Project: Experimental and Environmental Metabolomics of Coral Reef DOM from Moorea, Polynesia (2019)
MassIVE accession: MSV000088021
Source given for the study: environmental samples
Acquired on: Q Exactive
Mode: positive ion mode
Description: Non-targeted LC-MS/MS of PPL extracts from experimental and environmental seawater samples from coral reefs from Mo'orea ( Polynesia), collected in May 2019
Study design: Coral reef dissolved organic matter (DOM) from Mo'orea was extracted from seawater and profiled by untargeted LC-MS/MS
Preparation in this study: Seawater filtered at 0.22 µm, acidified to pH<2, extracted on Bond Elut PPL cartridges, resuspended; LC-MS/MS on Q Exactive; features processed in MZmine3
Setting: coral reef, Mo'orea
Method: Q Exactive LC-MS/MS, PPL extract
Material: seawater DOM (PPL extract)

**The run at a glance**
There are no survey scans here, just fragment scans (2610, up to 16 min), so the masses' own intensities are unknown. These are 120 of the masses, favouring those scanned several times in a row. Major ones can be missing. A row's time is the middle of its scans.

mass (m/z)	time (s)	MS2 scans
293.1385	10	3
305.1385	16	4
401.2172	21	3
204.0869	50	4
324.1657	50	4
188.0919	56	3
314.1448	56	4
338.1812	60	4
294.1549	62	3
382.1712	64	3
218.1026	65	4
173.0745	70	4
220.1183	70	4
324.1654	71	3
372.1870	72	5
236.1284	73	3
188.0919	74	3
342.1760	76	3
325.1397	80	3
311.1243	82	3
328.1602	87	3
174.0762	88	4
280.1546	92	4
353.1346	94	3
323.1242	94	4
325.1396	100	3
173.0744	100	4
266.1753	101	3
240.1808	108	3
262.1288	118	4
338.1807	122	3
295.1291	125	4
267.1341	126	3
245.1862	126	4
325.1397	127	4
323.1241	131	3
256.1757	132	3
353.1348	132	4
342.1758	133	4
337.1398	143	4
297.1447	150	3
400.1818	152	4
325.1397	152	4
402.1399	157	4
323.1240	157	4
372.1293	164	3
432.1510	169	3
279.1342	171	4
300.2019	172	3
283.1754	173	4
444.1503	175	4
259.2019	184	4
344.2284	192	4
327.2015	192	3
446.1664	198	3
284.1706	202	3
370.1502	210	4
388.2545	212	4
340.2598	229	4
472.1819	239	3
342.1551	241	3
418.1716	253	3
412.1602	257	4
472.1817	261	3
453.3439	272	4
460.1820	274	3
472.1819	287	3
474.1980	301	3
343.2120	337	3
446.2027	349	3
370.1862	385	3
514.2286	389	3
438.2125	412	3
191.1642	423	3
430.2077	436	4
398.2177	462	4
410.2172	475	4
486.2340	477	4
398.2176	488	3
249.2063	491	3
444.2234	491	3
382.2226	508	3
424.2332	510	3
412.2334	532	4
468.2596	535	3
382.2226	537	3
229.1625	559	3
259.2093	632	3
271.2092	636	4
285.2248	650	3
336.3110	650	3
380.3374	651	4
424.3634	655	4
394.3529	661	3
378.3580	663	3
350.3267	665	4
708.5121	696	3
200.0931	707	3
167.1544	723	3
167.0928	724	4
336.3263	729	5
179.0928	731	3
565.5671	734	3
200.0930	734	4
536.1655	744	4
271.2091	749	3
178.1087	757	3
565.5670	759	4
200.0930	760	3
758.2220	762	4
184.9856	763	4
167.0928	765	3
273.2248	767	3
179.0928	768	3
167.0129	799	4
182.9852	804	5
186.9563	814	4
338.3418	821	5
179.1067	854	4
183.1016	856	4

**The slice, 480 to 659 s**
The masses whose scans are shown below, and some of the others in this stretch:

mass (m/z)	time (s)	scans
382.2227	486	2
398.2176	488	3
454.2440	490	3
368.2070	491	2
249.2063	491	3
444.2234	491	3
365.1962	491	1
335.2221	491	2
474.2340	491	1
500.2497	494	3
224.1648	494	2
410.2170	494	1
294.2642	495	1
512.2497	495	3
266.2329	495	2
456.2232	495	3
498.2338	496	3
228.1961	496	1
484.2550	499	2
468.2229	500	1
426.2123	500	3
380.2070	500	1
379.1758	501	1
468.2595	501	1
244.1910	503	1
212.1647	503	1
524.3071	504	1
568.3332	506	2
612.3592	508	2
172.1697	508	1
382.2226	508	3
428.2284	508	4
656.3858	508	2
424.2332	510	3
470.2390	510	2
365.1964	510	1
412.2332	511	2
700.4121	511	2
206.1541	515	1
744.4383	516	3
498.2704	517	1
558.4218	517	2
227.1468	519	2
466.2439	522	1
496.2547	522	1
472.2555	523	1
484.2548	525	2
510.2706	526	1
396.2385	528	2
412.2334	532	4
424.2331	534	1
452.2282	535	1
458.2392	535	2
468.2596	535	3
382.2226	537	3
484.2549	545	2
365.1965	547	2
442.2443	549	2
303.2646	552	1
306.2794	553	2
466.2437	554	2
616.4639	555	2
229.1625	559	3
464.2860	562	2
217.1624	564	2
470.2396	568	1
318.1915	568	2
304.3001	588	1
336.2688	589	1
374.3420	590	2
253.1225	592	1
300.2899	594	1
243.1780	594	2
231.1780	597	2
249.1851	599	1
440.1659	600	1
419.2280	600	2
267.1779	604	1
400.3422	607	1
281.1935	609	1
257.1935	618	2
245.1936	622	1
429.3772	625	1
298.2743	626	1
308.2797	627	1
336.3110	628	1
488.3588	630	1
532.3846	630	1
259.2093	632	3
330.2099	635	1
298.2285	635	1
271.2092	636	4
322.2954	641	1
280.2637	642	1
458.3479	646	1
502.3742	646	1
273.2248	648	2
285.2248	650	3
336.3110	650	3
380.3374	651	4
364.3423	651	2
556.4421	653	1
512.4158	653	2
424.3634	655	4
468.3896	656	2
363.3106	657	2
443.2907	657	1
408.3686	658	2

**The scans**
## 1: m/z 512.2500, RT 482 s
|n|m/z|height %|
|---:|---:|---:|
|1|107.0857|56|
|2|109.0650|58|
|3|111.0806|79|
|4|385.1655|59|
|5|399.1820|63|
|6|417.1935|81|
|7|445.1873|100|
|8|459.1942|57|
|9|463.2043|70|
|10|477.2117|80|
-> The ion is C25H38NO10+. Estimated probability 0.99.
Peak assignments: 477.2117 = C25H33O9+ (loss of H2O + NH3) | 445.1873 = C24H29O8+ | 399.1820 = C23H27O6+ | 385.1655 = C22H25O6+ | 111.0806 = C7H11O+ | 109.0650 = C7H9O+ | 107.0857 = C8H11+

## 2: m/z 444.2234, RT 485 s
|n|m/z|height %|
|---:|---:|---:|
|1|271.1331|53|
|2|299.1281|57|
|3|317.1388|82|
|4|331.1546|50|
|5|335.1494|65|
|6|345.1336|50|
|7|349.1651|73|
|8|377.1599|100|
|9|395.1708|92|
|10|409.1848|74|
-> Ion C21H34NO9+, likely [M+NH4]+ of C21H30O9; structure open. Estimated probability 0.95.
Peak assignments: 395.1708 = C20H27O8+ | 377.1599 = C20H25O7+ | 349.1651 = C19H25O6+ | 345.1336 = C19H21O6+ | 335.1494 = C18H23O6+ | 331.1546 = C19H23O5+ | 317.1388 = C18H21O5+ | 299.1281 = C18H19O4+

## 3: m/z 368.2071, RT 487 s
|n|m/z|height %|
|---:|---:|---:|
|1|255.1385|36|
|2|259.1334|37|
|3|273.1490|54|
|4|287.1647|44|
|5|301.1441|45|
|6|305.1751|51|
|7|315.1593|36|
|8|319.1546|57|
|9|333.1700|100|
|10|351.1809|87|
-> Ion C19H30NO6+, likely [M+NH4]+ of C19H26O6; structure open. Estimated probability 0.99.
Peak assignments: 351.1809 = C19H27O6+ (loss of NH3) | 333.1700 = C19H25O5+ (loss of H2O + NH3) | 319.1546 = C18H23O5+ | 315.1593 = C19H23O4+ (loss of 2 H2O + NH3) | 305.1751 = C18H25O4+ (loss of CH5NO2) | 301.1441 = C18H21O4+ | 287.1647 = C18H23O3+ | 273.1490 = C17H21O3+ | 259.1334 = C16H19O3+ | 255.1385 = C17H19O2+

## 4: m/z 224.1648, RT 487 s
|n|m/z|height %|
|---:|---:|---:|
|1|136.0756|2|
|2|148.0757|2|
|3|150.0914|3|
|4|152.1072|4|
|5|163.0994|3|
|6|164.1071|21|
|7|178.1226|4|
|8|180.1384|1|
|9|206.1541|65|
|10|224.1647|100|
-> The ion is C13H22NO2+. Estimated probability 1.00.
Peak assignments: 224.1647 = C13H22NO2+ precursor | 206.1541 = C13H20NO+ (loss of H2O) | 178.1226 = C11H16NO+ (loss of C2H6O) | 164.1071 = C10H14NO+ (loss of C3H8O) | 152.1072 = C9H14NO+ (loss of C4H8O) | 150.0914 = C9H12NO+ (loss of C4H10O)

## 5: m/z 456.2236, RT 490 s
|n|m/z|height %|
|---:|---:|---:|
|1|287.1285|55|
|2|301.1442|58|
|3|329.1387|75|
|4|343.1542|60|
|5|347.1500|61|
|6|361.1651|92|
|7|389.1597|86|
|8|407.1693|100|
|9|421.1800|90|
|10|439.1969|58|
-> Ion C22H34NO9+, likely [M+NH4]+ of C22H30O9; structure open. Estimated probability 0.95.
Peak assignments: 439.1969 = C22H31O9+ (loss of NH3) | 407.1693 = C21H27O8+ | 389.1597 = C21H25O7+ | 361.1651 = C20H25O6+ | 347.1500 = C19H23O6+ | 343.1542 = C20H23O5+ | 329.1387 = C19H21O5+

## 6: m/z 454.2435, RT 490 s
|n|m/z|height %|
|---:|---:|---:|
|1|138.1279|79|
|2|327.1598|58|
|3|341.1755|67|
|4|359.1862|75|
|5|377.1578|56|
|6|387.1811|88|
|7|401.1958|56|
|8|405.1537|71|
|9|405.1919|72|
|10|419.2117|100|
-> The ion is C23H36NO8+. Estimated probability 0.99.
Peak assignments: 405.1919 = C22H29O7+ | 401.1958 = C23H29O6+ (loss of 2 H2O + NH3) | 387.1811 = C22H27O6+ | 359.1862 = C21H27O5+ | 341.1755 = C21H25O4+ | 327.1598 = C20H23O4+

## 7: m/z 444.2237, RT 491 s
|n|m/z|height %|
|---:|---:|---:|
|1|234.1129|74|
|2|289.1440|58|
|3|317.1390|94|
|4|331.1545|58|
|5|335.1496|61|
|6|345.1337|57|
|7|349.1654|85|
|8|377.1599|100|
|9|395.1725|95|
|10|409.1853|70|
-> The ion is C21H34NO9+. Estimated probability 0.99.
Peak assignments: 409.1853 = C21H29O8+ (loss of H2O + NH3) | 377.1599 = C20H25O7+ | 349.1654 = C19H25O6+ | 345.1337 = C19H21O6+ | 335.1496 = C18H23O6+ | 331.1545 = C19H23O5+ | 317.1390 = C18H21O5+ | 234.1129 = C13H16NO3+

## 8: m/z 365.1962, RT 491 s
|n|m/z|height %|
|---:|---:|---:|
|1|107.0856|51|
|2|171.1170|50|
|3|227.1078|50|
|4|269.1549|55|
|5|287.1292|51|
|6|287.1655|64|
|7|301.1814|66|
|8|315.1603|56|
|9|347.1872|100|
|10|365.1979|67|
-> Ion C20H29O6+, likely [M+H]+ of C20H28O6; structure open. Estimated probability 0.89.
Peak assignments: 365.1979 = C20H29O6+ precursor | 315.1603 = C19H23O4+ | 287.1655 = C18H23O3+ (loss of C2H6O3) | 269.1549 = C18H21O2+ | 171.1170 = C13H15+ | 107.0856 = C8H11+

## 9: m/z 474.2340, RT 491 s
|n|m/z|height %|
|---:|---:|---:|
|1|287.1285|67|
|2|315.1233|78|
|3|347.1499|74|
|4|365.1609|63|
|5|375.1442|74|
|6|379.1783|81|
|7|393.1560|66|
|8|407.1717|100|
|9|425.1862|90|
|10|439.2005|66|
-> Best ion formula, uncertain: C22H36NO10+. Estimated probability 0.55.
Peak assignments: 407.1717 = C21H27O8+ | 393.1560 = C20H25O8+ | 375.1442 = C20H23O7+ | 365.1609 = C19H25O7+ | 347.1499 = C19H23O6+

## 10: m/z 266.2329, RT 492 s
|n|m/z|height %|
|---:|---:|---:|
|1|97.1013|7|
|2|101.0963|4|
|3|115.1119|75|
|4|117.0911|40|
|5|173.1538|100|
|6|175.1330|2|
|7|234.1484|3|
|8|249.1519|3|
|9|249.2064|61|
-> [M+NH4]+ of C13H28O4, probably Tri(propylene glycol) butyl ether, CCCCOCC(C)OCC(C)OCC(C)O. Estimated probability 0.71. Class: Organooxygen compounds.
Candidates for C13H28O4 [M+NH4]+, with the chance of each: 0.71 Tri(propylene glycol) butyl ether, CCCCOCC(C)OCC(C)OCC(C)O | 0.08 3-[3-(3-butoxypropoxy)propoxy]propan-1-ol, CCCCOCCCOCCCOCCCO | 0.21 not listed
Peak assignments: 249.2064 = C13H29O4+ (loss of NH3) | 173.1538 = C10H21O2+ from *C(C)COC(C)COCCCC | 117.0911 = C6H13O2+ from *CC(C)OCC(C)O | 115.1119 = C7H15O+ from *C(C)COCCCC | 101.0963 = C6H13O+ | 97.1013 = C7H13+

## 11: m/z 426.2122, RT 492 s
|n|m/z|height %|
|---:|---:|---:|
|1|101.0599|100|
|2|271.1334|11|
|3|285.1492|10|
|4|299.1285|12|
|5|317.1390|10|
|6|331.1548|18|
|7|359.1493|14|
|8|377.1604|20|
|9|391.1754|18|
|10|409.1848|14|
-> Ion C21H32NO8+, likely [M+NH4]+ of C21H28O8; structure open. Estimated probability 0.95.
Peak assignments: 391.1754 = C21H27O7+ (loss of H2O + NH3) | 377.1604 = C20H25O7+ | 359.1493 = C20H23O6+ | 331.1548 = C19H23O5+ | 317.1390 = C18H21O5+ | 299.1285 = C18H19O4+ | 285.1492 = C18H21O3+ | 101.0599 = C5H9O2+

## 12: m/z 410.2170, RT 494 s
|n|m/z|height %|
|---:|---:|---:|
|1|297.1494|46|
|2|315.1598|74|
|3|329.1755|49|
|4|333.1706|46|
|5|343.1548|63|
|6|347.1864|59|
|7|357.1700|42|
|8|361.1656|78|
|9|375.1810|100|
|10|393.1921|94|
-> Ion C21H32NO7+, likely [M+NH4]+ of C21H28O7; structure open. Estimated probability 0.93.
Peak assignments: 393.1921 = C21H29O7+ (loss of NH3) | 375.1810 = C21H27O6+ (loss of H2O + NH3) | 361.1656 = C20H25O6+ | 357.1700 = C21H25O5+ (loss of 2 H2O + NH3) | 347.1864 = C20H27O5+ (loss of CH5NO2) | 343.1548 = C20H23O5+ | 333.1706 = C19H25O5+ (loss of C2H7NO2) | 329.1755 = C20H25O4+ | 315.1598 = C19H23O4+ | 297.1494 = C19H21O3+

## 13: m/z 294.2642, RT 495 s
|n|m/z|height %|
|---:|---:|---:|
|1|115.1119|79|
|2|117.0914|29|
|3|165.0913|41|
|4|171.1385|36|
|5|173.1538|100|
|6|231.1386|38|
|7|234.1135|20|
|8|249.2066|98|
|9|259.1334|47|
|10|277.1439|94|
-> Ion C15H36NO4+, likely [M+NH4]+ of C15H32O4; structure open.

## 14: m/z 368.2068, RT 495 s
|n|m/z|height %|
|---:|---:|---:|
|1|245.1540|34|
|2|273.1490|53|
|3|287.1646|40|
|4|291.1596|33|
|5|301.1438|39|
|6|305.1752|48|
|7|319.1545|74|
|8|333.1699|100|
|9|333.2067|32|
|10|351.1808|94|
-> Ion C19H30NO6+, likely [M+NH4]+ of C19H26O6; structure open. Estimated probability 1.00.
Peak assignments: 351.1808 = C19H27O6+ (loss of NH3) | 333.1699 = C19H25O5+ (loss of H2O + NH3) | 319.1545 = C18H23O5+ | 305.1752 = C18H25O4+ (loss of CH5NO2) | 301.1438 = C18H21O4+ | 291.1596 = C17H23O4+ (loss of C2H7NO2) | 287.1646 = C18H23O3+ | 273.1490 = C17H21O3+ | 245.1540 = C16H21O2+

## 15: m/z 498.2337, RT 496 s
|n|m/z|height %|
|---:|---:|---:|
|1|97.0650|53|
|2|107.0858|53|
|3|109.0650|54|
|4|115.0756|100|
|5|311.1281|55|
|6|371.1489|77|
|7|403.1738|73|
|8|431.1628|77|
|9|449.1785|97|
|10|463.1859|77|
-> The ion is C24H36NO10+. Estimated probability 1.00.
Peak assignments: 371.1489 = C21H23O6+ | 115.0756 = C6H11O2+ | 109.0650 = C7H9O+ | 107.0858 = C8H11+ | 97.0650 = C6H9O+

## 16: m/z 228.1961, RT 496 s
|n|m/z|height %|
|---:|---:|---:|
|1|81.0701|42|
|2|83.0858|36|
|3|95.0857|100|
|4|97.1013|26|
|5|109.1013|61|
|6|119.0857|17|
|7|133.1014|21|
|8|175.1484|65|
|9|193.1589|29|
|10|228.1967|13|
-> The ion is C13H26NO2+. Estimated probability 1.00. Class: Fatty Acyls.
Peak assignments: 228.1967 = C13H26NO2+ precursor | 193.1589 = C13H21O+ (loss of H2O + NH3) | 175.1484 = C13H19+ (loss of 2 H2O + NH3) | 133.1014 = C10H13+ | 119.0857 = C9H11+ | 109.1013 = C8H13+ | 97.1013 = C7H13+ | 95.0857 = C7H11+ | 83.0858 = C6H11+ | 81.0701 = C6H9+

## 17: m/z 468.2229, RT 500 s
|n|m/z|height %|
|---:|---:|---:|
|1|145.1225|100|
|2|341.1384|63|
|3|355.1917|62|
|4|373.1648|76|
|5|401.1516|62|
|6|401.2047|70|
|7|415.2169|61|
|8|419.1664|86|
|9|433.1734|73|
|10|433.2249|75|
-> The ion is C23H34NO9+. Estimated probability 0.99.
Peak assignments: 401.2047 = C19H31NO8+• | 373.1648 = C21H25O6+ | 355.1917 = C22H27O4+ | 341.1384 = C20H21O5+ | 145.1225 = C8H17O2+

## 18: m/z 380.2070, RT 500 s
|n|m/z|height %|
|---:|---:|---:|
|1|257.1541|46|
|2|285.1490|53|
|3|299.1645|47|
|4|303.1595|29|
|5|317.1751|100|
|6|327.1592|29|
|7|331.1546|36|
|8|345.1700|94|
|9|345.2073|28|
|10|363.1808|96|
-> Ion C20H30NO6+, likely [M+NH4]+ of C20H26O6; structure open. Estimated probability 0.96.
Peak assignments: 363.1808 = C20H27O6+ (loss of NH3) | 345.1700 = C20H25O5+ (loss of H2O + NH3) | 331.1546 = C19H23O5+ | 327.1592 = C20H23O4+ (loss of 2 H2O + NH3) | 317.1751 = C19H25O4+ (loss of CH5NO2) | 303.1595 = C18H23O4+ (loss of C2H7NO2) | 299.1645 = C19H23O3+ | 285.1490 = C18H21O3+ | 257.1541 = C17H21O2+

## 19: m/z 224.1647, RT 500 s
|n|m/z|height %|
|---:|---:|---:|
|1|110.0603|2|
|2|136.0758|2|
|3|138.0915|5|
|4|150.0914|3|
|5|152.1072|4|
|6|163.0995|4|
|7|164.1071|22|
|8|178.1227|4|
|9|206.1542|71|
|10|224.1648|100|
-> Ion C13H22NO2+, likely [M+H]+ of C13H21NO2; structure open. Estimated probability 0.85.
Peak assignments: 224.1648 = C13H22NO2+ precursor | 206.1542 = C13H20NO+ (loss of H2O) | 178.1227 = C11H16NO+ (loss of C2H6O) | 164.1071 = C10H14NO+ (loss of C3H8O) | 152.1072 = C9H14NO+ (loss of C4H8O) | 138.0915 = C8H12NO+ (loss of C5H10O)

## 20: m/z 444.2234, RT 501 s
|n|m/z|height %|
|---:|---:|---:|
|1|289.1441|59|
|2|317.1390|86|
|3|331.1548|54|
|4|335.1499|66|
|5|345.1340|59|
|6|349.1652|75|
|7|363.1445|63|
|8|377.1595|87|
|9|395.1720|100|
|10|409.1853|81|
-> Ion C21H34NO9+, likely [M+NH4]+ of C21H30O9; structure open. Estimated probability 0.95.
Peak assignments: 409.1853 = C21H29O8+ (loss of H2O + NH3) | 377.1595 = C20H25O7+ | 363.1445 = C19H23O7+ | 349.1652 = C19H25O6+ | 345.1340 = C19H21O6+ | 335.1499 = C18H23O6+ | 331.1548 = C19H23O5+ | 317.1390 = C18H21O5+

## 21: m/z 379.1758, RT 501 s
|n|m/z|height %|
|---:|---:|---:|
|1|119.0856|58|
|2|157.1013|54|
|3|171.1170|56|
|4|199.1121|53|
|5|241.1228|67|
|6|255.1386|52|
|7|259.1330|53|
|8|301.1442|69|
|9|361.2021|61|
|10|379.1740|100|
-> Ion C20H27O7+, likely [M+H]+ of C20H26O7; structure open. Estimated probability 0.86.
Peak assignments: 379.1740 = C20H27O7+ precursor | 301.1442 = C18H21O4+ (loss of C2H6O3) | 259.1330 = C16H19O3+ | 255.1386 = C17H19O2+ | 241.1228 = C16H17O2+ | 199.1121 = C14H15O+ | 171.1170 = C13H15+ | 157.1013 = C12H13+ | 119.0856 = C9H11+

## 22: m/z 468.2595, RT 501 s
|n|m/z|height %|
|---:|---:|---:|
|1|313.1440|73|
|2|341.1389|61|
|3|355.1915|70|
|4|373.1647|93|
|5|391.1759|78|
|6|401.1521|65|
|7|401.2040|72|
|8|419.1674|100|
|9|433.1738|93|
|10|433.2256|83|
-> The ion is C24H38NO8+.

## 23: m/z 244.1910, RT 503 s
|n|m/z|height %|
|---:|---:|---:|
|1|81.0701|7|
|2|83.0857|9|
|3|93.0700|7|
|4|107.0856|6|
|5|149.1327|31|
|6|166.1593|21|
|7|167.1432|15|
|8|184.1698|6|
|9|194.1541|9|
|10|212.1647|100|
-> Ion C13H26NO3+, likely [M+H]+ of C13H25NO3; structure open. Estimated probability 1.00. Class: Fatty Acyls.
Peak assignments: 212.1647 = C12H22NO2+ (loss of CH4O) | 194.1541 = C12H20NO+ | 184.1698 = C11H22NO+ (loss of C2H4O2) | 167.1432 = C11H19O+ (loss of C2H7NO2) | 166.1593 = C11H20N+ (loss of C2H6O3) | 149.1327 = C11H17+ | 107.0856 = C8H11+ | 93.0700 = C7H9+ | 83.0857 = C6H11+ | 81.0701 = C6H9+

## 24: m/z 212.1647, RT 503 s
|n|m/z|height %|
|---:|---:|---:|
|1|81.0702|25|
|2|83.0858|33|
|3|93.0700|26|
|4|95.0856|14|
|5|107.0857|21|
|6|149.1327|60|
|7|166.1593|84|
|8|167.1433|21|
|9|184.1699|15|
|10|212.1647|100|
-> The ion is C12H22NO2+. Estimated probability 1.00.
Peak assignments: 212.1647 = C12H22NO2+ precursor | 184.1699 = C11H22NO+ (loss of CO) | 167.1433 = C11H19O+ (loss of CH3NO) | 166.1593 = C11H20N+ (loss of CH2O2) | 149.1327 = C11H17+ (loss of CH5NO2) | 107.0857 = C8H11+ | 95.0856 = C7H11+ | 93.0700 = C7H9+ | 83.0858 = C6H11+ | 81.0702 = C6H9+

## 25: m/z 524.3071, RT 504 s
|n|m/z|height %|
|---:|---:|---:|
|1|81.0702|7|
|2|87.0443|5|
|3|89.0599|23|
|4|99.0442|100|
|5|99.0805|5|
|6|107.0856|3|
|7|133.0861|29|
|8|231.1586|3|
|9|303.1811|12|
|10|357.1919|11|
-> Ion C24H46NO11+, likely [M+NH4]+ of C24H42O11; structure open. Estimated probability 0.96. Class: Organooxygen compounds.
Peak assignments: 303.1811 = C15H27O6+ | 133.0861 = C6H13O3+ | 99.0805 = C6H11O+ | 99.0442 = C5H7O2+ | 89.0599 = C4H9O2+ | 87.0443 = C4H7O2+ | 81.0702 = C6H9+

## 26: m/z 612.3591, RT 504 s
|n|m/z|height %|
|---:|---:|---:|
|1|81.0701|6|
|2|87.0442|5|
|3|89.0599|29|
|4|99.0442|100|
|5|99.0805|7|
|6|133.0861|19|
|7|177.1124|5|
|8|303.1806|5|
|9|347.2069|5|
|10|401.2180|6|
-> Ion C28H54NO13+, likely [M+NH4]+ of C28H50O13; structure open. Estimated probability 0.97. Class: Carboxylic acids and derivatives.
Peak assignments: 347.2069 = C17H31O7+ | 303.1806 = C15H27O6+ | 177.1124 = C8H17O4+ | 133.0861 = C6H13O3+ | 99.0805 = C6H11O+ | 99.0442 = C5H7O2+ | 89.0599 = C4H9O2+ | 87.0442 = C4H7O2+ | 81.0701 = C6H9+

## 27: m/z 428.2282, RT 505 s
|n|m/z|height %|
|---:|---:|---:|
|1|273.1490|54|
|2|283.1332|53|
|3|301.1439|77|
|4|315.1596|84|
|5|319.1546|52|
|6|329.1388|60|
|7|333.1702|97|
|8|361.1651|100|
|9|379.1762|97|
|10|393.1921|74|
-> Ion C21H34NO8+, likely [M+NH4]+ of C21H30O8; structure open. Estimated probability 0.97.
Peak assignments: 393.1921 = C21H29O7+ (loss of H2O + NH3) | 379.1762 = C20H27O7+ | 361.1651 = C20H25O6+ | 333.1702 = C19H25O5+ | 329.1388 = C19H21O5+ | 319.1546 = C18H23O5+ | 315.1596 = C19H23O4+ | 301.1439 = C18H21O4+ | 283.1332 = C18H19O3+

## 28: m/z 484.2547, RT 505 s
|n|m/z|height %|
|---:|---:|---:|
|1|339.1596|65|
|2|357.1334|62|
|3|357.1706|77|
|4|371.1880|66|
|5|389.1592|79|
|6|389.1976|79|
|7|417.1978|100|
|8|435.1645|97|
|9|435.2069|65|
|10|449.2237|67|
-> Ion C24H38NO9+, likely [M+NH4]+ of C24H34O9; structure open. A better scan would help confirm this. Estimated probability 0.92.
Peak assignments: 389.1976 = C22H29O6+ | 389.1592 = C21H25O7+ | 357.1706 = C21H25O5+ | 339.1596 = C21H23O4+

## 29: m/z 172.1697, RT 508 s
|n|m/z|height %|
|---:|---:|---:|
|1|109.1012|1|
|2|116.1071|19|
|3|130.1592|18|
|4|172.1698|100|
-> Ion C10H22NO+, likely [M+H]+ of C10H21NO; structure open. Estimated probability 0.98. Class: Carboxylic acids and derivatives.
Candidates for C10H21NO [M+H]+, with the chance of each: 0.17 N,N-Dibutylacetamide, CCCCN(CCCC)C(C)=O | 0.83 not listed
Peak assignments: 172.1698 = C10H22NO+ precursor | 130.1592 = C8H20N+ (loss of C2H2O) | 116.1071 = C6H14NO+ (loss of C4H8) | 109.1012 = C8H13+

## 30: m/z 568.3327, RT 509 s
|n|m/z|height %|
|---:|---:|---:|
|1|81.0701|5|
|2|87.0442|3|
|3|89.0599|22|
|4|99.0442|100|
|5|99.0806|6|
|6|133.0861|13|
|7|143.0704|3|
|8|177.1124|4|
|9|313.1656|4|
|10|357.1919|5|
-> Ion C26H50NO12+, likely [M+NH4]+ of C26H46O12; structure open. Estimated probability 0.97.
Peak assignments: 177.1124 = C8H17O4+ | 133.0861 = C6H13O3+ | 99.0806 = C6H11O+ | 99.0442 = C5H7O2+ | 89.0599 = C4H9O2+ | 81.0701 = C6H9+

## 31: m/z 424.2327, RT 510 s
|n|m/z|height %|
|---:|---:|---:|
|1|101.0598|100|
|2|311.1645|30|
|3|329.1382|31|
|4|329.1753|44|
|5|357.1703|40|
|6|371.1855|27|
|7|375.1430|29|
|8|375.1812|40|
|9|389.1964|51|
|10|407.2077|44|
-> Ion C22H34NO7+, likely [M+NH4]+ of C22H30O7; structure open. Estimated probability 0.97.
Peak assignments: 407.2077 = C22H31O7+ (loss of NH3) | 389.1964 = C22H29O6+ (loss of H2O + NH3) | 375.1812 = C21H27O6+ | 371.1855 = C22H27O5+ (loss of 2 H2O + NH3) | 357.1703 = C21H25O5+ | 329.1753 = C20H25O4+ | 329.1382 = C19H21O5+ | 311.1645 = C20H23O3+ | 101.0598 = C5H9O2+

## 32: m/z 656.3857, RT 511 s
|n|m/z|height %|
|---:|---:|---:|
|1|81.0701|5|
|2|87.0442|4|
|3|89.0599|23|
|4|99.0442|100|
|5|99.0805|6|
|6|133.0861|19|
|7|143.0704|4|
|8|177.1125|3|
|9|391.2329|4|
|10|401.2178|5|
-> Ion C30H58NO14+, likely [M+NH4]+ of C30H54O14; structure open. Estimated probability 0.99. Class: Carboxylic acids and derivatives.
Peak assignments: 143.0704 = C7H11O3+ | 133.0861 = C6H13O3+ | 99.0805 = C6H11O+ | 99.0442 = C5H7O2+ | 89.0599 = C4H9O2+ | 87.0442 = C4H7O2+ | 81.0701 = C6H9+

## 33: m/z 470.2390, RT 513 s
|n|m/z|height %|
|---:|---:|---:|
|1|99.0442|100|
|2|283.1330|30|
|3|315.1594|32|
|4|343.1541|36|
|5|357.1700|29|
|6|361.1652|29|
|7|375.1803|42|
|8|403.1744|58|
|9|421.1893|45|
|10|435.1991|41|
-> The ion is C23H36NO9+. Estimated probability 0.90.
Peak assignments: 403.1744 = C22H27O7+ | 375.1803 = C21H27O6+ | 361.1652 = C20H25O6+ | 357.1700 = C21H25O5+ | 343.1541 = C20H23O5+ | 99.0442 = C5H7O2+

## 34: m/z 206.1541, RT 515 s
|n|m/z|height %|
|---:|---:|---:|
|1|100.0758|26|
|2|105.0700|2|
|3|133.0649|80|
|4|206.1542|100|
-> Ion C13H20NO+, likely [M+H]+ of C13H19NO; structure open. Estimated probability 0.99. Class: Benzene and substituted derivatives.
Peak assignments: 206.1542 = C13H20NO+ precursor | 133.0649 = C9H9O+ (loss of C4H11N) | 100.0758 = C5H10NO+

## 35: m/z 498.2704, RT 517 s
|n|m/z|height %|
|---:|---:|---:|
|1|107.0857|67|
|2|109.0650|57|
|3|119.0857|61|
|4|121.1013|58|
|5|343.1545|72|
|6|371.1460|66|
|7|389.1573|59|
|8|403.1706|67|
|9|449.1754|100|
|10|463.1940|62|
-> Best ion formula, uncertain: C25H40NO9+. Estimated probability 0.57.
Peak assignments: 121.1013 = C9H13+ | 119.0857 = C9H11+ | 109.0650 = C7H9O+ | 107.0857 = C8H11+

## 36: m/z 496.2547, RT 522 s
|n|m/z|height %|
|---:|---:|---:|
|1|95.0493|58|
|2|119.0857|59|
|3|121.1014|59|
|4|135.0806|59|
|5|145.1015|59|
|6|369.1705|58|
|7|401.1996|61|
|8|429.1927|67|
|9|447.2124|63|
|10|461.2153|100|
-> Ion C25H38NO9+, likely [M+NH4]+ of C25H34O9; structure open. Estimated probability 0.94.
Peak assignments: 429.1927 = C24H29O7+ | 369.1705 = C22H25O5+ | 145.1015 = C11H13+ | 135.0806 = C9H11O+ | 121.1014 = C9H13+ | 119.0857 = C9H11+ | 95.0493 = C6H7O+

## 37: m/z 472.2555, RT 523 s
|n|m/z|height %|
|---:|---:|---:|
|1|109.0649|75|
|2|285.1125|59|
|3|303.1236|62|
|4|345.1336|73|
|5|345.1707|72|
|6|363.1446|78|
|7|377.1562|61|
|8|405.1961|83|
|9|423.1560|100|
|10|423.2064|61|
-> Best ion formula, uncertain: C23H38NO9+. Another ion of the same compound would help confirm this.

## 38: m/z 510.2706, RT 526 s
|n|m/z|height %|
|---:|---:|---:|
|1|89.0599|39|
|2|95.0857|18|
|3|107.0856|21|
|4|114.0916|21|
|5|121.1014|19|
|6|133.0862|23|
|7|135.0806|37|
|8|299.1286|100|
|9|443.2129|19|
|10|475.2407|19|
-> Best ion formula, uncertain: C26H40NO9+. Another ion of the same compound would help confirm this. Estimated probability 0.66.
Peak assignments: 135.0806 = C9H11O+ | 133.0862 = C6H13O3+ | 121.1014 = C9H13+ | 114.0916 = C6H12NO+ | 107.0856 = C8H11+ | 95.0857 = C7H11+ | 89.0599 = C4H9O2+

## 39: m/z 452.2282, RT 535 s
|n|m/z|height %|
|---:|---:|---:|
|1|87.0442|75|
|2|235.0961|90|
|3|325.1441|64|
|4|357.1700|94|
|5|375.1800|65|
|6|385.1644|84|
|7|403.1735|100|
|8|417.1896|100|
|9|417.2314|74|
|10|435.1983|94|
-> Ion C23H34NO8+, likely [M+NH4]+ of C23H30O8; structure open. Estimated probability 0.95.
Peak assignments: 385.1644 = C22H25O6+ | 375.1800 = C21H27O6+ (loss of C2H7NO2) | 357.1700 = C21H25O5+ | 325.1441 = C20H21O4+ | 235.0961 = C13H15O4+ | 87.0442 = C4H7O2+

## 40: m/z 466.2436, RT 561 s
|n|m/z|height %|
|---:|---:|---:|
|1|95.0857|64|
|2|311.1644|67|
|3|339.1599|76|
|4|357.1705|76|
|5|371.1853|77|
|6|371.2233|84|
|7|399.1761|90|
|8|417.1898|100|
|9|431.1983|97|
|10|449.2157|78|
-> Best ion formula, uncertain: C24H36NO8+. Estimated probability 0.87.
Peak assignments: 371.2233 = C23H31O4+ (loss of CH5NO4) | 371.1853 = C22H27O5+ | 357.1705 = C21H25O5+ | 339.1599 = C21H23O4+ | 95.0857 = C7H11+

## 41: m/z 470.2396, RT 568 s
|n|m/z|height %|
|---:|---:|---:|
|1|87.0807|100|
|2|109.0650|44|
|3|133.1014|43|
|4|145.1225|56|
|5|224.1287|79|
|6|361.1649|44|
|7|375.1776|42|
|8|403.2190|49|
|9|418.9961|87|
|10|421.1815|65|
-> The ion is C23H36NO9+. A better scan would help confirm this. Estimated probability 0.94.
Peak assignments: 361.1649 = C20H25O6+ | 224.1287 = C12H18NO3+ | 145.1225 = C8H17O2+ | 133.1014 = C10H13+ | 109.0650 = C7H9O+ | 87.0807 = C5H11O+

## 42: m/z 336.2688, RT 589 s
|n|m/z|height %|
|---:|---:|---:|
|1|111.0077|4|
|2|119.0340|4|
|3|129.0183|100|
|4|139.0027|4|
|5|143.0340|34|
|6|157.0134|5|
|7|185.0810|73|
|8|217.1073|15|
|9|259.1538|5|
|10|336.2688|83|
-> By mass alone: 129.0183 C5H5O4+.

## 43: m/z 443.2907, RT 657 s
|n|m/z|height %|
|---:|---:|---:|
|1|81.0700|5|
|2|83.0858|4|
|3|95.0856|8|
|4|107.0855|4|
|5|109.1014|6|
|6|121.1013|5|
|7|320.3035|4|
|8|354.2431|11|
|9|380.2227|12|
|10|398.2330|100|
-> Best ion formula, uncertain: C26H39N2O4+. Estimated probability 0.85.
Peak assignments: 398.2330 = C24H32NO4+ (loss of C2H7N) | 380.2227 = C24H30NO3+ | 354.2431 = C23H32NO2+ (loss of C3H7NO2) | 121.1013 = C9H13+ | 109.1014 = C8H13+ | 107.0855 = C8H11+ | 95.0856 = C7H11+ | 83.0858 = C6H11+ | 81.0700 = C6H9+

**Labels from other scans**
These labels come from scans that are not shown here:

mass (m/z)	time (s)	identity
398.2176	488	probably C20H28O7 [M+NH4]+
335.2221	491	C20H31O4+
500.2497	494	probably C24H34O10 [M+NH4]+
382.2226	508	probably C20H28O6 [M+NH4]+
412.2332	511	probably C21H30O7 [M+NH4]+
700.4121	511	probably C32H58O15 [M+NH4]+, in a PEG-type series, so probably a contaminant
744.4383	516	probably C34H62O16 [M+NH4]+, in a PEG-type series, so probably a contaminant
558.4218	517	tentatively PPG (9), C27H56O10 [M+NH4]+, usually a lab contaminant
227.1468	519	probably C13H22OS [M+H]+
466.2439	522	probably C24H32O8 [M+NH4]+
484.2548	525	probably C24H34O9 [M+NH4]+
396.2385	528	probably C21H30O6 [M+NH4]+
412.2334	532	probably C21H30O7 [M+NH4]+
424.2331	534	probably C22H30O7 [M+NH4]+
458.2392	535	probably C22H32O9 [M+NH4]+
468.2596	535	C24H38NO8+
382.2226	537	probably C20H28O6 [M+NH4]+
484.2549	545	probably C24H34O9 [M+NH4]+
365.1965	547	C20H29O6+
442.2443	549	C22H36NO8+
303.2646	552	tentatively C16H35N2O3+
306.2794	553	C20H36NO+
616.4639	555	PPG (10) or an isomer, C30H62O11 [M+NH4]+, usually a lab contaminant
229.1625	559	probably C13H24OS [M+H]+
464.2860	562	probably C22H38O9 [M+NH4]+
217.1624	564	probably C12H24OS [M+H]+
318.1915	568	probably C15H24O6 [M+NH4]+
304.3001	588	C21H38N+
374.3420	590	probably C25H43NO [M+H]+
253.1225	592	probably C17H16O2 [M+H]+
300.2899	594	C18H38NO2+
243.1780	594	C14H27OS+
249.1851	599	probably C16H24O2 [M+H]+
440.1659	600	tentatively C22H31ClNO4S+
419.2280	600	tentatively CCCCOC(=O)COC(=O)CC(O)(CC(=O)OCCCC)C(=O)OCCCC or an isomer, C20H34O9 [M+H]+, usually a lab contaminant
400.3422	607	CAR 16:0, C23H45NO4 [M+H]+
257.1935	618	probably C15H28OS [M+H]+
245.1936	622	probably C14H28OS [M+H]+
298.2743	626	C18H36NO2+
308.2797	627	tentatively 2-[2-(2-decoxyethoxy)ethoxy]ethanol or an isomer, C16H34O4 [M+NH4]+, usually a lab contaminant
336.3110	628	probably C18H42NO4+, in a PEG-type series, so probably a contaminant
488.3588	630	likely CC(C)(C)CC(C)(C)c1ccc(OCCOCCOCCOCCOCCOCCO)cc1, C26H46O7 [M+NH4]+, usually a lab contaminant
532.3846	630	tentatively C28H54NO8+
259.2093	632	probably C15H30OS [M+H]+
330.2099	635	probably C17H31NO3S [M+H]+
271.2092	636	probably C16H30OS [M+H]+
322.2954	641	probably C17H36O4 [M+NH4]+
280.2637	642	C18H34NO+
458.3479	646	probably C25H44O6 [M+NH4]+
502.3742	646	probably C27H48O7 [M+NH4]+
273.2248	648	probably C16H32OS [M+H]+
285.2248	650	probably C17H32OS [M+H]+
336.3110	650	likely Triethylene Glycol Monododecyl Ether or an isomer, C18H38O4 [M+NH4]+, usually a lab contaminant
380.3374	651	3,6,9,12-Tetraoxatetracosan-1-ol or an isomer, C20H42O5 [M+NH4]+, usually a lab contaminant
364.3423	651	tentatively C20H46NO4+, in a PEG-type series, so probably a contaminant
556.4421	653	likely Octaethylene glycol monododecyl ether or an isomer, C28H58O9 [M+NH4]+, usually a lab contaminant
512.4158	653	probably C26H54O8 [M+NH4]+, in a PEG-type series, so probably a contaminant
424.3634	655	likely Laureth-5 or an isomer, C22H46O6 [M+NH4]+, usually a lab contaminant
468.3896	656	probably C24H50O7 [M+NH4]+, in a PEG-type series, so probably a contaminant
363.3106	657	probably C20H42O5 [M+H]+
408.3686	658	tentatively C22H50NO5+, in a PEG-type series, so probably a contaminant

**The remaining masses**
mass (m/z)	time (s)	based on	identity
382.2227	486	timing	probably [M+NH4]+ of the molecule that gives 365.1962 (C20H28O6)
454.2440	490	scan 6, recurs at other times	C23H36NO8+ (perhaps background, or a peak's tail)
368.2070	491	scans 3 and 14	probably C19H26O6 [M+NH4]+
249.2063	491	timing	probably [M+H]+ of the molecule that gives 266.2329 (likely Tri(propylene glycol) butyl ether), usually a lab contaminant
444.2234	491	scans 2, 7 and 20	probably C21H30O9 [M+NH4]+
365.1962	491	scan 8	probably C20H28O6 [M+H]+
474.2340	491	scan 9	tentatively C22H36NO10+
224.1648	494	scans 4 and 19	probably C13H21NO2 [M+H]+
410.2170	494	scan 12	probably C21H28O7 [M+NH4]+
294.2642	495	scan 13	probably C15H32O4 [M+NH4]+
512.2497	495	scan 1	C25H38NO10+
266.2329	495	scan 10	likely Tri(propylene glycol) butyl ether, C13H28O4 [M+NH4]+, usually a lab contaminant
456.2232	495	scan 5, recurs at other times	probably C22H30O9 [M+NH4]+ (perhaps background, or a peak's tail)
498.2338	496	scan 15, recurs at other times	C24H36NO10+ (perhaps background, or a peak's tail)
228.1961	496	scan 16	C13H26NO2+
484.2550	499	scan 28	probably C24H34O9 [M+NH4]+
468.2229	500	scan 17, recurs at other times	C23H34NO9+ (perhaps background, or a peak's tail)
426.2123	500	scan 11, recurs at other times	probably C21H28O8 [M+NH4]+ (perhaps background, or a peak's tail)
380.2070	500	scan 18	probably C20H26O6 [M+NH4]+
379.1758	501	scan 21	probably C20H26O7 [M+H]+
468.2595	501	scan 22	probably C24H38NO8+
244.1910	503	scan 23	probably C13H25NO3 [M+H]+
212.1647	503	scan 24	C12H22NO2+
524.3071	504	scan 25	probably C24H42O11 [M+NH4]+, in a PEG-type series, so probably a contaminant
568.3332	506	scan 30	probably C26H46O12 [M+NH4]+, in a PEG-type series, so probably a contaminant
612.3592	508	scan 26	probably C28H50O13 [M+NH4]+, in a PEG-type series, so probably a contaminant
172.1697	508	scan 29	probably C10H21NO [M+H]+
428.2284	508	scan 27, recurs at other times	probably C21H30O8 [M+NH4]+ (perhaps background, or a peak's tail)
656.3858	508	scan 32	probably C30H54O14 [M+NH4]+, in a PEG-type series, so probably a contaminant
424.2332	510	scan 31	probably C22H30O7 [M+NH4]+
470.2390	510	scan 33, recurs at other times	C23H36NO9+ (perhaps background, or a peak's tail)
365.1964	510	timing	probably [M+H]+ of the molecule that gives 382.2226 (C20H28O6)
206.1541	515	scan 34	probably C13H19NO [M+H]+
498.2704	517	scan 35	tentatively C25H40NO9+
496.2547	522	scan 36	probably C25H34O9 [M+NH4]+
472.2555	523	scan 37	tentatively C23H38NO9+
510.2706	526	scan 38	tentatively C26H40NO9+
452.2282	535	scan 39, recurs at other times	probably C23H30O8 [M+NH4]+ (perhaps background, or a peak's tail)
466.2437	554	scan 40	tentatively C24H36NO8+
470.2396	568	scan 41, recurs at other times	probably C23H36NO9+ (perhaps background, or a peak's tail)
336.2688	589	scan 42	unknown
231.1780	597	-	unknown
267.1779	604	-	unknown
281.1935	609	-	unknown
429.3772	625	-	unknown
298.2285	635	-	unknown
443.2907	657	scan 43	tentatively C26H39N2O4+

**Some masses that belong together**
- At 491 s, 2 masses probably come from one molecule, C20H28O6: 365.1962 [M+H]+ and 382.2227 [M+NH4]+.
- At 495 s, 2 masses probably come from one molecule, likely Tri(propylene glycol) butyl ether (C13H28O4), usually a lab contaminant: 266.2329 [M+NH4]+ and 249.2063 [M+H]+.
- At 508 s, 2 masses probably come from one molecule, C20H28O6: 382.2226 [M+NH4]+ and 365.1964 [M+H]+.